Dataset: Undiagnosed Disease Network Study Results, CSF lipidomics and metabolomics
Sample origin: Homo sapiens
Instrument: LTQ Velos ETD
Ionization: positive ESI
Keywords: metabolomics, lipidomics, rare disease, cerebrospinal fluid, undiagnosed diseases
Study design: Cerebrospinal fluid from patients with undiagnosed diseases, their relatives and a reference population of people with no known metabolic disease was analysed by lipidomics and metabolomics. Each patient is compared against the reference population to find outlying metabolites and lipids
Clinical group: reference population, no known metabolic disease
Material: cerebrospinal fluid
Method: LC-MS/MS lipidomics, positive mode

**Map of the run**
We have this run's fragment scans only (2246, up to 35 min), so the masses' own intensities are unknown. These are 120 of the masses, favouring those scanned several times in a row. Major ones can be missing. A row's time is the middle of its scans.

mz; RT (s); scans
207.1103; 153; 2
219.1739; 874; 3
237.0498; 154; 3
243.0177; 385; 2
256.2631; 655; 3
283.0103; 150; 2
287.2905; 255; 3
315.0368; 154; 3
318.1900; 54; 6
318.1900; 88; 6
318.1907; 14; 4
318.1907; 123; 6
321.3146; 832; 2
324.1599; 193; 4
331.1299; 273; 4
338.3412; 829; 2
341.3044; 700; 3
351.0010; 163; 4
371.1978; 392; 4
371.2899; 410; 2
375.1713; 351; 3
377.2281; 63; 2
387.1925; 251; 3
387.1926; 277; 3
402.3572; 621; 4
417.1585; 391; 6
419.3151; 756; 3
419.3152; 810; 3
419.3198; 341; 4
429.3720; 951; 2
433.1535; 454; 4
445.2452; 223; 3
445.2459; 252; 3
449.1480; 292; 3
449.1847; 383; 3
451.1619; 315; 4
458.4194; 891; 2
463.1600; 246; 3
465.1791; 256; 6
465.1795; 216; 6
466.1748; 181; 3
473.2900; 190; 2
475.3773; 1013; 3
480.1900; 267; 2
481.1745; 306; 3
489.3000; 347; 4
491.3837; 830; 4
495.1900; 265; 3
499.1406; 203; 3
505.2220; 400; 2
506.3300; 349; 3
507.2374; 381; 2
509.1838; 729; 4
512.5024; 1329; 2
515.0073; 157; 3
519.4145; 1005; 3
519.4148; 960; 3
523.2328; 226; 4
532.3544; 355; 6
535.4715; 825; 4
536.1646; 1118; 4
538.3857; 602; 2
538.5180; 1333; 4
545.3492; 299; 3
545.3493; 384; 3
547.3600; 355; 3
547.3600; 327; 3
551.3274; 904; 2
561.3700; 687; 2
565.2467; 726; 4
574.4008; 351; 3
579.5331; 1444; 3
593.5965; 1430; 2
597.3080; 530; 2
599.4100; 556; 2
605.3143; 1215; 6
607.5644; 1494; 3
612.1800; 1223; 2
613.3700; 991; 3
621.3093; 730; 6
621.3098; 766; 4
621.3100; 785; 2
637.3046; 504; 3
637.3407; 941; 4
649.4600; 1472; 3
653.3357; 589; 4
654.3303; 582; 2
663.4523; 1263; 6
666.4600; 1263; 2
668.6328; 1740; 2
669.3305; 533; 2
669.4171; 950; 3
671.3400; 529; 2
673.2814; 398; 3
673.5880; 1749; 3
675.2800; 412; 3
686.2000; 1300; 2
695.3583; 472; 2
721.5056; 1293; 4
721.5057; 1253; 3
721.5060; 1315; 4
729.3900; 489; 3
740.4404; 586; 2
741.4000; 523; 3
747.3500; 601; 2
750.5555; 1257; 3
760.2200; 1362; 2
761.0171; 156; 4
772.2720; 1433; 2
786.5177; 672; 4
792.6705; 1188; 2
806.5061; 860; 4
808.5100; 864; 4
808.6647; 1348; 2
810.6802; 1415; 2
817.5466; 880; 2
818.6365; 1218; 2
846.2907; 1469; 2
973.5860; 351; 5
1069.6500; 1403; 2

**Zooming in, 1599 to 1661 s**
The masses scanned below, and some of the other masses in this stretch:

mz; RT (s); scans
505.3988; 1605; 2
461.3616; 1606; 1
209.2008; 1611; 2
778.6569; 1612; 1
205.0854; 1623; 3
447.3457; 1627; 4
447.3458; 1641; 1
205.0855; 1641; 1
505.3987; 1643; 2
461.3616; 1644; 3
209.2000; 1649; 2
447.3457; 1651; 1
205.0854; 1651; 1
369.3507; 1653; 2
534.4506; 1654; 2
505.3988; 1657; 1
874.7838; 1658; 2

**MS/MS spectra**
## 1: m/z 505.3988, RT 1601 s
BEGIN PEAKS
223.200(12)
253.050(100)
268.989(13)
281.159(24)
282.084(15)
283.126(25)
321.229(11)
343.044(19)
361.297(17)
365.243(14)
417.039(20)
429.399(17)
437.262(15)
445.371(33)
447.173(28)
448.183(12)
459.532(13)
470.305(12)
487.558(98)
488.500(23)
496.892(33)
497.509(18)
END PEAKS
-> Tentative composition C30H53N2O4+. A better scan would help confirm this.

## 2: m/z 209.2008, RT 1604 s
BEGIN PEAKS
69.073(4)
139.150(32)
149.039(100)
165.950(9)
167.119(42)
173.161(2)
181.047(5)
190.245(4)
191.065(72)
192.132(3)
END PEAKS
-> Tentative composition C13H25N2+. A better scan would help confirm this. Much of the strong signal is not assigned to this ion.

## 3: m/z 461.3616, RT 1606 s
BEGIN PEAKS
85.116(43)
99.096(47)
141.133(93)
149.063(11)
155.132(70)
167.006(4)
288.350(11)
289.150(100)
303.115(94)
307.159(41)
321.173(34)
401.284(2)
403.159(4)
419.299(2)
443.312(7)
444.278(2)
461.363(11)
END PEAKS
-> Tentative composition C29H49O4+. A better scan would help confirm this. Much of the strong signal is not assigned to this ion.

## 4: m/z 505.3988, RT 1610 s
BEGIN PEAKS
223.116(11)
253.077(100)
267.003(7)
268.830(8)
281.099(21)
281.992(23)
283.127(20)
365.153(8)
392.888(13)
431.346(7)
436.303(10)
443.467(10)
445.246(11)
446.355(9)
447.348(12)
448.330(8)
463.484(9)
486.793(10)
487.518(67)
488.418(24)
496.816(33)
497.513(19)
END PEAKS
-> Tentative composition C30H53N2O4+. A better scan would help confirm this.

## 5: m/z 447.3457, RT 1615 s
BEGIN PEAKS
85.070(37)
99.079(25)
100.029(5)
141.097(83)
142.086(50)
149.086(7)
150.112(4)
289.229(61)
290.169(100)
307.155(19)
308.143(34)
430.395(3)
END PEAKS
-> Composition C28H47O4+; not identified further. A better scan would help confirm this. Much of the strong signal is not assigned to this ion.

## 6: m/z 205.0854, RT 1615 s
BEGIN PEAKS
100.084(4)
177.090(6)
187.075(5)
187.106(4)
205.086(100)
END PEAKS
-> Ion C12H13O3+, likely [M+H]+ of C12H12O3; structure open.
Fragment ions:
- 177.090 C11H13O2+ (CO lost)
- 187.075 C12H11O2+ (H2O lost)
- 205.086 C12H13O3+ (precursor)

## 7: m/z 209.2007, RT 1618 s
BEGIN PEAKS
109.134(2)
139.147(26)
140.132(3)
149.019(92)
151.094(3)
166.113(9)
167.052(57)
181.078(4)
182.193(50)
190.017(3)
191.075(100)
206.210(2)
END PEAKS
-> Composition C13H25N2+; not identified further. A better scan would help confirm this. Much of the strong signal is not assigned to this ion.

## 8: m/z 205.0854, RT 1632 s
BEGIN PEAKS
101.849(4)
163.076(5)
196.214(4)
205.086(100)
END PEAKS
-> Tentative composition C12H13O3+.

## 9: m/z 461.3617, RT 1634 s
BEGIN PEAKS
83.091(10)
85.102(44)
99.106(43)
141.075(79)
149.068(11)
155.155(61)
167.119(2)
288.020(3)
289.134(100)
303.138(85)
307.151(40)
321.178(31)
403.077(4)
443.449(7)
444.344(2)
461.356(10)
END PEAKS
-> Small ions: 155.155 C9H19N2+, 85.102 C6H13+. No confident formula. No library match.

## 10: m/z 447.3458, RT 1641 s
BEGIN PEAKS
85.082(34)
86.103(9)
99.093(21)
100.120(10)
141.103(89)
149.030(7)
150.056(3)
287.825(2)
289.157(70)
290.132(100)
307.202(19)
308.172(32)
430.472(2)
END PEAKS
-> Tentative composition C28H47O4+. A better scan would help confirm this. Much of the strong signal is not assigned to this ion.

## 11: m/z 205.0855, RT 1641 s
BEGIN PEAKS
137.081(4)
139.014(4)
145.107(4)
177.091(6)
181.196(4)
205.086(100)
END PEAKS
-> Tentative composition C12H13O3+.

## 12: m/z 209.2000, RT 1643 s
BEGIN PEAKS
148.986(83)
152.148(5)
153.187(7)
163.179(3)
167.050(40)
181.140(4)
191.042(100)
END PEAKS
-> Tentative composition C13H25N2+. A better scan would help confirm this. Much of the strong signal is not assigned to this ion.

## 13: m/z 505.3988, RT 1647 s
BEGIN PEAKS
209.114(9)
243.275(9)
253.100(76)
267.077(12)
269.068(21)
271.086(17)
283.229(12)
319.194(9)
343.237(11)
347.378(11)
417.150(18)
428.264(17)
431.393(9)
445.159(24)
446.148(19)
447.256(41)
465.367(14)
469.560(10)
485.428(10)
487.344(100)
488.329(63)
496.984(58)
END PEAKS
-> Tentative composition C30H53N2O4+. A better scan would help confirm this.

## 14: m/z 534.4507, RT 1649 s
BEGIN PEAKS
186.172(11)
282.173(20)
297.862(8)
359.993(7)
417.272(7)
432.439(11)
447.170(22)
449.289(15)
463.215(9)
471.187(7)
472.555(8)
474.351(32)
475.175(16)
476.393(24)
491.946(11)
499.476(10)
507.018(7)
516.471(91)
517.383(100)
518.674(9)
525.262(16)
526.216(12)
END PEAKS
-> Tentative composition C33H60NO4+. A better scan would help confirm this.

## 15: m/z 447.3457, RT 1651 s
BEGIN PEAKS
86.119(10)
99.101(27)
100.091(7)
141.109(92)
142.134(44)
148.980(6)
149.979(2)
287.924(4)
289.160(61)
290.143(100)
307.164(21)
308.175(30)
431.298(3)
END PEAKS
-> Tentative composition C28H47O4+. A better scan would help confirm this. Much of the strong signal is not assigned to this ion.

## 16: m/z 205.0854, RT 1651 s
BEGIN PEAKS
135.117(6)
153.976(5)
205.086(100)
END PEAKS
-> Tentative composition C12H13O3+. A better scan would help confirm this.

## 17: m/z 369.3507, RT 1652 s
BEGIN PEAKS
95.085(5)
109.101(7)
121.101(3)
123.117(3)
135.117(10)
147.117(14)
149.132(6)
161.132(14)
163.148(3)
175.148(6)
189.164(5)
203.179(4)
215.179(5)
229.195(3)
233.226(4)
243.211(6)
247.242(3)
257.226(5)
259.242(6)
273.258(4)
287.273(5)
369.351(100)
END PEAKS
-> Composition C27H45+; not identified further. Likely class: Steroids and steroid derivatives.
Fragment ions:
- 95.085 C7H11+
- 109.101 C8H13+
- 121.101 C9H13+
- 123.117 C9H15+
- 135.117 C10H15+
- 147.117 C11H15+
- 149.132 C11H17+
- 161.132 C12H17+
- 163.148 C12H19+
- 175.148 C13H19+
- 189.164 C14H21+
- 203.179 C15H23+
- 215.179 C16H23+
- 229.195 C17H25+
- 233.226 C17H29+
- 243.211 C18H27+
- 247.242 C18H31+
- 257.226 C19H29+
- 259.242 C19H31+
- 273.258 C20H33+ (C7H12 lost)
- 287.273 C21H35+ (C6H10 lost)
- 369.351 C27H45+ (precursor)

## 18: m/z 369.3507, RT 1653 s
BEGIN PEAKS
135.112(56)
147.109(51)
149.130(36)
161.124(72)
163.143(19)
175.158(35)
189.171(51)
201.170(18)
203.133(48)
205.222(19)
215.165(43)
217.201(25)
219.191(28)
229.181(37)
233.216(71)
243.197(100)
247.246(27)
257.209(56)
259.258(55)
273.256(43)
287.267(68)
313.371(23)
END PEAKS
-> Composition C27H45+; not identified further. A better scan would help confirm this. Much of the strong signal is not assigned to this ion.

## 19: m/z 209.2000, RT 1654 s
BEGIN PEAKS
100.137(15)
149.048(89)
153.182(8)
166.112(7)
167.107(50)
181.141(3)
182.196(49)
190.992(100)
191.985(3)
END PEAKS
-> Composition C13H25N2+; not identified further. A better scan would help confirm this. Much of the strong signal is not assigned to this ion.

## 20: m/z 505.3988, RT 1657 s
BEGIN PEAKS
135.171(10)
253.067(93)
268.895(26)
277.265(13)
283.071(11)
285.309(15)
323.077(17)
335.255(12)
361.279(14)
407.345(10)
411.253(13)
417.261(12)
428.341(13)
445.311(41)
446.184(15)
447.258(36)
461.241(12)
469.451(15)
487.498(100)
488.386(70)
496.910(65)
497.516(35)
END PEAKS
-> Tentative composition C30H53N2O4+. A better scan would help confirm this. Much of the strong signal is not assigned to this ion.

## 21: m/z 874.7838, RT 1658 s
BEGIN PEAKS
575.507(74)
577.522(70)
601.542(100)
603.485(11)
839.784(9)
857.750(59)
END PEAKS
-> Ion C55H104NO6+, likely [M+NH4]+ of C55H100O6; structure open. Likely class: Glycerolipids.
Fragment ions:
- 575.507 C37H67O4+
- 577.522 C37H69O4+
- 601.542 C36H73O6+

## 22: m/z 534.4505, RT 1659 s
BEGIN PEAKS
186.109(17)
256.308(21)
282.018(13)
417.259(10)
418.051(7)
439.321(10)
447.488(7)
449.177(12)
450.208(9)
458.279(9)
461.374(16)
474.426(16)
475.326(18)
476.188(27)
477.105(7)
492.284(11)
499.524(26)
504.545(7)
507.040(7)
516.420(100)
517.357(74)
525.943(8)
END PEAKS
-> Tentative composition C33H60NO4+. A better scan would help confirm this.

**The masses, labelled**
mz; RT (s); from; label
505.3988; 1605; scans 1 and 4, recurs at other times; tentatively C30H53N2O4+ (perhaps background, or a peak's tail)
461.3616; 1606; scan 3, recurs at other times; tentatively C29H49O4+ (the spectrum may be mixed) (perhaps background, or a peak's tail)
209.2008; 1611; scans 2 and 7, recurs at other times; tentatively C13H25N2+ (the spectrum may be mixed) (perhaps background, or a peak's tail)
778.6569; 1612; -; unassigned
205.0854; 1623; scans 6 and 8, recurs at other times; probably C12H12O3 [M+H]+ (perhaps background, or a peak's tail)
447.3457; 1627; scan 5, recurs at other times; probably C28H47O4+ (the spectrum may be mixed) (perhaps background, or a peak's tail)
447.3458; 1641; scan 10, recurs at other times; tentatively C28H47O4+ (the spectrum may be mixed) (perhaps background, or a peak's tail)
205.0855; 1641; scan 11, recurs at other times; tentatively C12H13O3+ (perhaps background, or a peak's tail)
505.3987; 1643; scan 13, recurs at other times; tentatively C30H53N2O4+ (perhaps background, or a peak's tail)
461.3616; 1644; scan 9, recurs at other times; unassigned (perhaps background, or a peak's tail)
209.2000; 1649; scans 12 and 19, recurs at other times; tentatively C13H25N2+ (the spectrum may be mixed) (perhaps background, or a peak's tail)
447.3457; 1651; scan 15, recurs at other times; tentatively C28H47O4+ (the spectrum may be mixed) (perhaps background, or a peak's tail)
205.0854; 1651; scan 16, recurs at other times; tentatively C12H13O3+ (perhaps background, or a peak's tail)
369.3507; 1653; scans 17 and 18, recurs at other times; C27H45+ (perhaps background, or a peak's tail)
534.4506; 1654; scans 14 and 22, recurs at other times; tentatively C33H60NO4+ (perhaps background, or a peak's tail)
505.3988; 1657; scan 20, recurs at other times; tentatively C30H53N2O4+ (the spectrum may be mixed) (perhaps background, or a peak's tail)
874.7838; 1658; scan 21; probably C55H100O6 [M+NH4]+